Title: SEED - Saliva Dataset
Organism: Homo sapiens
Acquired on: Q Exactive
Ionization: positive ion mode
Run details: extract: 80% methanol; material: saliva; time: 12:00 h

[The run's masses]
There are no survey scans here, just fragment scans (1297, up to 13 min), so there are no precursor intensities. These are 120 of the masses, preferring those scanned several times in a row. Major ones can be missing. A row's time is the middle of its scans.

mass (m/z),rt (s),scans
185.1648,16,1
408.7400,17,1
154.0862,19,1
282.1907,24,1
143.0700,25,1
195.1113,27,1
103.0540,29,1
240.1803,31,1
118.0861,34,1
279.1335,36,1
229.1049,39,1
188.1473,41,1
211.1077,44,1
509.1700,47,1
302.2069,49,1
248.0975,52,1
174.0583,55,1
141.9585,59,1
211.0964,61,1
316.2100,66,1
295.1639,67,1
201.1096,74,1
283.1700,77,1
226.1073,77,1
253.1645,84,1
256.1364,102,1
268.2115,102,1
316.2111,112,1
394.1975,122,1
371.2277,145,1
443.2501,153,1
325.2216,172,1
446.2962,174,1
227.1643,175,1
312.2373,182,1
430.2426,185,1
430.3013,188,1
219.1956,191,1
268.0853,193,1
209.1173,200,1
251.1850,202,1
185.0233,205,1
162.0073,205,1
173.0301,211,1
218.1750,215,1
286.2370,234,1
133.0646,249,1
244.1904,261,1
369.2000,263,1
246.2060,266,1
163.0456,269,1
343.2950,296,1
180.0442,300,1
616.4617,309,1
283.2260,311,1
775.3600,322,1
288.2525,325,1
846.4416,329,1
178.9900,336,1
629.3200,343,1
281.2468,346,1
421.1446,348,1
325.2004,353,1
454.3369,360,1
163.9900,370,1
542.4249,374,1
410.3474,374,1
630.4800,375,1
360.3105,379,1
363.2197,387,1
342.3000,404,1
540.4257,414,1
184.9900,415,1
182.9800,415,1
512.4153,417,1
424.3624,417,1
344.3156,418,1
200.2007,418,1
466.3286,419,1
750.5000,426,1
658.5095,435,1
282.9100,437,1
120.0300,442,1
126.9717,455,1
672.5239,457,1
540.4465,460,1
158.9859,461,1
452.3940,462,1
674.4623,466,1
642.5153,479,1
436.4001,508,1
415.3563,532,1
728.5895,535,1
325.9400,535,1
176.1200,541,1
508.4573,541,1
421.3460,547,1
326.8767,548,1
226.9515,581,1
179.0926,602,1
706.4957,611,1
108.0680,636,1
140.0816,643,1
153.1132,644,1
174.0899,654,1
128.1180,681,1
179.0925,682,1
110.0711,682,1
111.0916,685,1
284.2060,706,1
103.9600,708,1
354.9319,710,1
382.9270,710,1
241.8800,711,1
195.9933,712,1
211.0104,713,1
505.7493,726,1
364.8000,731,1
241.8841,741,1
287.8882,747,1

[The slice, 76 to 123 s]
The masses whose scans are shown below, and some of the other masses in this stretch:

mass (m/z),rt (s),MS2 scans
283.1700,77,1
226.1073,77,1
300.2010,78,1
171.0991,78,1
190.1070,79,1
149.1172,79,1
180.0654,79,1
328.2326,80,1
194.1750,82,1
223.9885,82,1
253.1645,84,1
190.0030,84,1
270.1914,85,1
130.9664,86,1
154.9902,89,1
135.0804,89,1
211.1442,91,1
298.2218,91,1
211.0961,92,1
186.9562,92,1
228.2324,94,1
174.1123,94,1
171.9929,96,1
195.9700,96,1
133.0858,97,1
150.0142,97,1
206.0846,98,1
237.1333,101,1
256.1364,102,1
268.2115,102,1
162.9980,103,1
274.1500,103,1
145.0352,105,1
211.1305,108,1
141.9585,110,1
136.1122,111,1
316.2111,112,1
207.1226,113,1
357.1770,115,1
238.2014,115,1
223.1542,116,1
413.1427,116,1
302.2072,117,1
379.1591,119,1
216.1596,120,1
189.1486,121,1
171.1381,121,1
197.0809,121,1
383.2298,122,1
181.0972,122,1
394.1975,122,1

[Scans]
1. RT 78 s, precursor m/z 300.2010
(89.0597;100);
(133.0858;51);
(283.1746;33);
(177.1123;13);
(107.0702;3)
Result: Tentatively Hexaethylene glycol, OCCOCCOCCOCCOCCOCCO (C12H26O7, [M+NH4]+). Confidence 0.62. Likely class: Organooxygen compounds.
Ranked candidates for C12H26O7 [M+NH4]+: Hexaethylene glycol, OCCOCCOCCOCCOCCOCCO: 62%; other: 38%
Annotated peaks: 89.0597 = C4H9O2+; 133.0858 = C6H13O3+; 283.1746 = C12H27O7+

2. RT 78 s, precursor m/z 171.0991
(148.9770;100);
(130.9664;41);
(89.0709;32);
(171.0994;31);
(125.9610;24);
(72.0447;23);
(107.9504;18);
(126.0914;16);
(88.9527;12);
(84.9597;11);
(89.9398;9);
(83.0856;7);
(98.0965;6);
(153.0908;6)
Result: Composition C7H16NaO3+; not identified further. This ion alone may not settle the call. Some main peaks are unassigned, so the spectrum may be mixed.

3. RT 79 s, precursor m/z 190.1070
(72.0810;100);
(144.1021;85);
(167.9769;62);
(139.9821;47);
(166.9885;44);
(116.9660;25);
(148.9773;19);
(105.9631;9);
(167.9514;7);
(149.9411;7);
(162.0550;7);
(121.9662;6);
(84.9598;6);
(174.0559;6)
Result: Composition C8H16NO4+; not identified further. Some main peaks are unassigned, so the spectrum may be mixed.

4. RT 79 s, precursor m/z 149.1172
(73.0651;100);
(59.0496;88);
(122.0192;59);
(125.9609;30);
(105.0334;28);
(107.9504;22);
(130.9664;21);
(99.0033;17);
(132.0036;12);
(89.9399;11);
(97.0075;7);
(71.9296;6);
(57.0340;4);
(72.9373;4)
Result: Ion C7H17O3+, likely [M+H]+ of C7H16O3; structure open.

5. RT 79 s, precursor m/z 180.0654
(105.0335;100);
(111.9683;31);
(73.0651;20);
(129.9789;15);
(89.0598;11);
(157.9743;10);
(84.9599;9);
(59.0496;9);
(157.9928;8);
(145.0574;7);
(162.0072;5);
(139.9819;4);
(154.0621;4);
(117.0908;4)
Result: Composition C9H10NO3+; not identified further. Confidence 1.00. Likely class: Benzene and substituted derivatives.
Annotated peaks: 59.0496 = C3H7O+; 105.0335 = C7H5O+

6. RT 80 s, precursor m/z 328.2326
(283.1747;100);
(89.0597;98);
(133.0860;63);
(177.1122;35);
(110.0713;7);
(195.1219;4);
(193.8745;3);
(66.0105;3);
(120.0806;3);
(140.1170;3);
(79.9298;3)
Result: Tentatively CCOCCOCCOCCOCCOCCOCCO (C14H30O7, [M+NH4]+). Confidence 0.63.
Ranked candidates for C14H30O7 [M+NH4]+: CCOCCOCCOCCOCCOCCOCCO: 63%; other: 37%
Annotated peaks: 89.0597 = C4H9O2+; 133.0860 = C6H13O3+; 177.1122 = C8H17O4+; 195.1219 = C8H19O5+; 283.1747 = C12H27O7+

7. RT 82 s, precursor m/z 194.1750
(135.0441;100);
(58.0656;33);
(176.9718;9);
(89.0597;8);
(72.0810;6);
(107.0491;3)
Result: Best ion formula, uncertain: C9H24NO3+. The call may need more than this one scan.

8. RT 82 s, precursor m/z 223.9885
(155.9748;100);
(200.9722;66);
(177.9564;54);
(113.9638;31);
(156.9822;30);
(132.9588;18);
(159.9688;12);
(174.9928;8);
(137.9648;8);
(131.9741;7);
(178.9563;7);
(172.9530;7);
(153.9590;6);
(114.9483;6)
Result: Reads as inorganic or metal-containing ion. Confidence 0.80.

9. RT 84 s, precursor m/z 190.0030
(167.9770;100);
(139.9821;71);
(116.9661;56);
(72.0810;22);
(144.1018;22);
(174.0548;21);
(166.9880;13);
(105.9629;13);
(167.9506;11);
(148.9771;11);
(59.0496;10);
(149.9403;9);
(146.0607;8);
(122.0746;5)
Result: Reads as inorganic or metal-containing ion. Confidence 0.80.

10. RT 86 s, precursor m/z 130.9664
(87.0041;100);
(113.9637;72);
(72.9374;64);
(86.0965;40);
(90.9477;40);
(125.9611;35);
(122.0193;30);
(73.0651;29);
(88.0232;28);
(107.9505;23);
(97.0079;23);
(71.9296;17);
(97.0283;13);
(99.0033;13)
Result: Likely iron adduct ion: FeC2H5NO2+. Confidence 0.97.

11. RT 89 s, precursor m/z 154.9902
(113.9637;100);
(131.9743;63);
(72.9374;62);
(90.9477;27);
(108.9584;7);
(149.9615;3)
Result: Reads as inorganic or metal-containing ion. Confidence 0.80.

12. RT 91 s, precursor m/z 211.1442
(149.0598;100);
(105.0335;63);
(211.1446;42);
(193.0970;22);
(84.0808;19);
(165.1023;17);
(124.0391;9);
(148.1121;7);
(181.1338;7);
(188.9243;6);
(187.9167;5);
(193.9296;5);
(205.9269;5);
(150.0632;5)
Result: Best ion formula, uncertain: C11H19N2O2+.

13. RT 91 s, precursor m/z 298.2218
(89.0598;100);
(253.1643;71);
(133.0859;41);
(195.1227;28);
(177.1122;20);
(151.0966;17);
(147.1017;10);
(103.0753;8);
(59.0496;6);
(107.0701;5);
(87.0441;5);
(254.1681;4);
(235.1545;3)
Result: Best ion formula, uncertain: C13H32NO6+. Confidence 0.61.
Annotated peaks: 59.0496 = C3H7O+; 87.0441 = C4H7O2+; 89.0598 = C4H9O2+; 103.0753 = C5H11O2+; 107.0701 = C4H11O3+; 133.0859 = C6H13O3+; 147.1017 = C7H15O3+; 151.0966 = C6H15O4+; 195.1227 = C8H19O5+; 253.1643 = C11H25O6+

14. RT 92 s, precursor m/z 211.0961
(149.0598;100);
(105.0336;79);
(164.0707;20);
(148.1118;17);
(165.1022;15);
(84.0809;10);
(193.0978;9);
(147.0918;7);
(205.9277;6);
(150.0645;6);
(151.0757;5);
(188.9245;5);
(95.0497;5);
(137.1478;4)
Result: Small ions: 165.1022 C9H13N2O+, 151.0757 C9H11O2+, 148.1118 C10H14N+, 147.0918 C9H11N2+.

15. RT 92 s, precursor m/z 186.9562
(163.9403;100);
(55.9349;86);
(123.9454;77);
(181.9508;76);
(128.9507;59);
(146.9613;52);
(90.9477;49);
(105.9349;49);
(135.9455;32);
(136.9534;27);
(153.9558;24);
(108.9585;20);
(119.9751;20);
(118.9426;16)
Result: Reads as inorganic or metal-containing ion. Confidence 0.80.

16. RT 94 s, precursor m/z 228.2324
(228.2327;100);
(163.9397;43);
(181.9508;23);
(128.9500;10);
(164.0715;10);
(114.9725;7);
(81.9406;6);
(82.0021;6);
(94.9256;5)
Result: Reads as inorganic or metal-containing ion. Confidence 0.80.

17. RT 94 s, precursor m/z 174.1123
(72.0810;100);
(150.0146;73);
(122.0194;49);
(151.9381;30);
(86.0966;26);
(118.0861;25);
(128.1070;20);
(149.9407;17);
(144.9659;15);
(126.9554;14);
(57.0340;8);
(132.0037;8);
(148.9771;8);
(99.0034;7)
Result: Ion C8H16NO3+, likely [M+H]+ of C8H15NO3; structure open.

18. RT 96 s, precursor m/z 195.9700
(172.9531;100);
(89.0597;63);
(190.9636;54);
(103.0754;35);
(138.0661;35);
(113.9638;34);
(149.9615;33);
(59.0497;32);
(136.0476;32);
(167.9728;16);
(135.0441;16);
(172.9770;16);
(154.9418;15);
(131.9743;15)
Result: Unknown.

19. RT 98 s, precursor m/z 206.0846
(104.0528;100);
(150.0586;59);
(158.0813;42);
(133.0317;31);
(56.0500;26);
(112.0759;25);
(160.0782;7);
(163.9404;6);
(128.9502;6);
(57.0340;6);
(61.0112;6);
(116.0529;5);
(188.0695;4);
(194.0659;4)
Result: [M+H]+ of C8H15NO3S; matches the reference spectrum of CCC(=O)NC(CCSC)C(=O)O.
Annotated peaks: 56.0500 = C3H6N+; 57.0340 = C3H5O+; 61.0112 = C2H5S+; 104.0528 = C4H10NS+; 112.0759 = C6H10NO+; 133.0317 = C5H9O2S+; 150.0586 = C5H12NO2S+; 158.0813 = C7H12NO3+; 160.0782 = C7H14NOS+

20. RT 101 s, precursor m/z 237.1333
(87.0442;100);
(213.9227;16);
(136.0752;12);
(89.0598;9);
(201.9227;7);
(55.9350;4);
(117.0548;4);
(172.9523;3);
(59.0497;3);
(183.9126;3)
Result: Ion C10H21O6+, likely [M+H]+ of C10H20O6; structure open. Confidence 0.99.
Ranked candidates for C10H20O6 [M+H]+: 2-[2-[2-(2-hydroxyethoxy)ethoxy]ethoxy]ethyl acetate, CC(=O)OCCOCCOCCOCCO (in silico): 20%; other: 80%
Annotated peaks: 87.0442 = C4H7O2+; 89.0598 = C4H9O2+

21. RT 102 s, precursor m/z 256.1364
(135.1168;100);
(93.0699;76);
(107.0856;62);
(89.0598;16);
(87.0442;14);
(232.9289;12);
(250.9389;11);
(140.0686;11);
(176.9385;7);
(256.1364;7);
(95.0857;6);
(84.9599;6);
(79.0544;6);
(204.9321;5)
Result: Composition C13H22NO2S+; not identified further. Confidence 1.00.
Annotated peaks: 79.0544 = C6H7+; 87.0442 = C4H7O2+; 93.0699 = C7H9+; 95.0857 = C7H11+; 107.0856 = C8H11+; 135.1168 = C10H15+; 256.1364 = C13H22NO2S+ (precursor)

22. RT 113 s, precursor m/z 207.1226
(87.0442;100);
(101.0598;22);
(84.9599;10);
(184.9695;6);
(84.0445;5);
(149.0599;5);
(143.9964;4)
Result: Ion C9H19O5+, likely [M+H]+ of C9H18O5; structure open. Confidence 0.97.
Annotated peaks: 87.0442 = C4H7O2+; 101.0598 = C5H9O2+

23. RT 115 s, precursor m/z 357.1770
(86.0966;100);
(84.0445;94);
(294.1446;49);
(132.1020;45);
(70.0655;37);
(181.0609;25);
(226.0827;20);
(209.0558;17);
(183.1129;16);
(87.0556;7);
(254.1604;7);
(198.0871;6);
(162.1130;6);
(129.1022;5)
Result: Ion C15H25N4O6+, likely [M+H]+ of C15H24N4O6; structure open. Confidence 0.99.
Annotated peaks: 70.0655 = C4H8N+; 84.0445 = C4H6NO+; 86.0966 = C5H12N+; 87.0556 = C3H7N2O+; 129.1022 = C6H13N2O+; 132.1020 = C6H14NO2+; 162.1130 = C7H16NO3+; 181.0609 = C8H9N2O3+; 183.1129 = C9H15N2O2+; 198.0871 = C8H12N3O3+; 209.0558 = C9H9N2O4+; 226.0827 = C9H12N3O4+; 294.1446 = C14H20N3O4+

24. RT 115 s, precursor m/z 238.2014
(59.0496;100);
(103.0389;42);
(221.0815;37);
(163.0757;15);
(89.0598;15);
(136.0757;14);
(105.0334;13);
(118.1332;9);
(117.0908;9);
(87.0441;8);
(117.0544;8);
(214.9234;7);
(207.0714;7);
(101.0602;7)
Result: Small ions: 118.1332 C5H16N3+.

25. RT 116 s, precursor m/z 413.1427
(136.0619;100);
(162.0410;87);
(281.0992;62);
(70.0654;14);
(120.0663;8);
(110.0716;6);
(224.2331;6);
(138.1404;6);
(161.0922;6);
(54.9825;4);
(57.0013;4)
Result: Likely N6-Threonylcarbamoyladenosine, CC(O)C(NC(=O)Nc1ncnc2c1ncn2C1OC(CO)C(O)C1O)C(=O)O (C15H20N6O8, [M+H]+). Confidence 0.75. Likely class: Purine nucleosides.
Ranked candidates for C15H20N6O8 [M+H]+: N6-Threonylcarbamoyladenosine, CC(O)C(NC(=O)Nc1ncnc2c1ncn2C1OC(CO)C(O)C1O)C(=O)O: 75%; other: 25%
Annotated peaks: 70.0654 = C4H8N+; 110.0716 = C5H8N3+; 120.0663 = C4H10NO3+; 136.0619 = C5H6N5+ protonated adenine; 161.0922 = C6H13N2O3+; 162.0410 = C6H4N5O+; 281.0992 = C10H13N6O4+

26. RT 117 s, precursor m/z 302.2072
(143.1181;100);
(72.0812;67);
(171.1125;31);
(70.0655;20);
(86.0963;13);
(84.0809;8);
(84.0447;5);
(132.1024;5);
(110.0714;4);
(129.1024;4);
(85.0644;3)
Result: Ion C14H28N3O4+, likely [M+H]+ of C14H27N3O4; structure open. Confidence 0.98.
Ranked candidates for C14H27N3O4 [M+H]+: Ala-Val-Ile, CCC(C)C(NC(=O)C(NC(=O)C(C)N)C(C)C)C(=O)O: 18%; Ala-Val-Leu, CC(C)CC(NC(=O)C(NC(=O)C(C)N)C(C)C)C(=O)O: 12%; other: 70%
Annotated peaks: 70.0655 = C4H8N+; 72.0812 = C4H10N+; 84.0447 = C4H6NO+; 84.0809 = C5H10N+; 86.0963 = C5H12N+; 110.0714 = C5H8N3+; 129.1024 = C6H13N2O+; 132.1024 = C6H14NO2+; 143.1181 = C7H15N2O+; 171.1125 = C8H15N2O2+

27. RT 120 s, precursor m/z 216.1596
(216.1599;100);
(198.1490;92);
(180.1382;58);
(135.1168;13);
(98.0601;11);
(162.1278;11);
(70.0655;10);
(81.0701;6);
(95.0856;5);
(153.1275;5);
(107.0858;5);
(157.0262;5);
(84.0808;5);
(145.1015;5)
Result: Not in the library, but it fragments like swainsonine (OC1CN2CCCC(O)C2C1O) offset by +42.0470 = +C3H6. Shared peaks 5, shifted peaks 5. Ion C11H22NO3+, neutral C11H21NO3. The link is tentative.
Annotated peaks: 70.0655 = C4H8N+; 81.0701 = C6H9+; 84.0808 = C5H10N+; 135.1168 = C10H15+; 162.1278 = C11H16N+; 180.1382 = C11H18NO+; 198.1490 = C11H20NO2+; 216.1599 = C11H22NO3+ (precursor)

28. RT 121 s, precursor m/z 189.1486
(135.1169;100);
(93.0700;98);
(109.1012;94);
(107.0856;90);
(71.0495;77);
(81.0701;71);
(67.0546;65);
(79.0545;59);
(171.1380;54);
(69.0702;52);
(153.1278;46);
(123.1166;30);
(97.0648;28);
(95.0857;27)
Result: Ion C10H21O3+, likely [M+H]+ of C10H20O3; structure open. Confidence 0.94.
Ranked candidates for C10H20O3 [M+H]+: 10-Hydroxydecanoic acid, O=C(O)CCCCCCCCCO: 6%; 2,6-Dimethyl-7-octene-2,3,6-triol, C=CC(C)(O)CCC(O)C(C)(C)O: 4%; other: 90%
Annotated peaks: 67.0546 = C5H7+; 69.0702 = C5H9+; 71.0495 = C4H7O+; 79.0545 = C6H7+; 81.0701 = C6H9+; 93.0700 = C7H9+; 95.0857 = C7H11+; 97.0648 = C6H9O+; 107.0856 = C8H11+; 109.1012 = C8H13+; 123.1166 = C9H15+; 135.1169 = C10H15+; 153.1278 = C10H17O+; 171.1380 = C10H19O2+

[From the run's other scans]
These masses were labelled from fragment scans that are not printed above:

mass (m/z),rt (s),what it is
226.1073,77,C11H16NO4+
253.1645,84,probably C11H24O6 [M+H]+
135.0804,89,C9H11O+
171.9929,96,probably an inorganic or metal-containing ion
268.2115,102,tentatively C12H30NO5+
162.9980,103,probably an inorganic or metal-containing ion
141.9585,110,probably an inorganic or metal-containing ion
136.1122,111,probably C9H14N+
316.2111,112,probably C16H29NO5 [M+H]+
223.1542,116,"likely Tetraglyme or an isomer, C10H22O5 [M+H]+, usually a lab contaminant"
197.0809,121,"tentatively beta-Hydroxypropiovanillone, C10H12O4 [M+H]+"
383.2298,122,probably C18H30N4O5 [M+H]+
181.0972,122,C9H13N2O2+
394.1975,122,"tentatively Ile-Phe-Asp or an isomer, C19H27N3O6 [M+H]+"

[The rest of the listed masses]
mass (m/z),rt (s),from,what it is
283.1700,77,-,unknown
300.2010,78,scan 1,"tentatively Hexaethylene glycol, C12H26O7 [M+NH4]+, usually a lab contaminant"
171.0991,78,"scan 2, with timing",probably [M+Na]+ of the molecule that gives 149.1172 (C7H16O3)
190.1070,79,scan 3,probably C8H16NO4+ (the spectrum may be mixed)
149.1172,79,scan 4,probably C7H16O3 [M+H]+
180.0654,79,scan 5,C9H10NO3+
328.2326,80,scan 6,"tentatively CCOCCOCCOCCOCCOCCOCCO, C14H30O7 [M+NH4]+, usually a lab contaminant"
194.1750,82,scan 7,tentatively C9H24NO3+
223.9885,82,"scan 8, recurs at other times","probably an inorganic or metal-containing ion (perhaps background, or a peak's tail)"
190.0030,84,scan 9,probably an inorganic or metal-containing ion
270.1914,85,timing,probably [M+NH4]+ of the molecule that gives 253.1645 (C11H24O6)
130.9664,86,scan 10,probably an iron adduct ion
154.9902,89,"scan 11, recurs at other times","probably an inorganic or metal-containing ion (perhaps background, or a peak's tail)"
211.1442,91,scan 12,tentatively C11H19N2O2+
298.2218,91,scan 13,tentatively C13H32NO6+
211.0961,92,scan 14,unknown
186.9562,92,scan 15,probably an inorganic or metal-containing ion
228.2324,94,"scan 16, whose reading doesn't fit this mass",unknown
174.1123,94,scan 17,probably C8H15NO3 [M+H]+
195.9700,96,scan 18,unknown
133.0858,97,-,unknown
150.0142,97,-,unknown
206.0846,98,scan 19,"putatively CCC(=O)NC(CCSC)C(=O)O, C8H15NO3S [M+H]+"
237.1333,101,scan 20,probably C10H20O6 [M+H]+
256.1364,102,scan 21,C13H22NO2S+
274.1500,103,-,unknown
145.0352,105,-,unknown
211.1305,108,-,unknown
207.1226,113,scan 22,probably C9H18O5 [M+H]+
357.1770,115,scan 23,probably C15H24N4O6 [M+H]+
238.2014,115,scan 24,unknown
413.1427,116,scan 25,"likely N6-Threonylcarbamoyladenosine, C15H20N6O8 [M+H]+"
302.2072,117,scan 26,probably C14H27N3O4 [M+H]+
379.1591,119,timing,probably [M+Na]+ of the molecule that gives 357.1770 (C15H24N4O6)
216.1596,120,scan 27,C11H22NO3+
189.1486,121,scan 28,probably C10H20O3 [M+H]+
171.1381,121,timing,probably [M+H-H2O]+ of the molecule that gives 189.1486 (C10H20O3)

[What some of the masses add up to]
- At 79 s, 2 masses probably come from one molecule, C7H16O3: 149.1172 [M+H]+ and 171.0991 [M+Na]+.
- At 84 s, 2 masses probably come from one molecule, C11H24O6: 253.1645 [M+H]+ and 270.1914 [M+NH4]+.
- At 115 s, 2 masses probably come from one molecule, C15H24N4O6: 357.1770 [M+H]+ and 379.1591 [M+Na]+.
- At 121 s, 2 masses probably come from one molecule, C10H20O3: 189.1486 [M+H]+ and 171.1381 [M+H-H2O]+.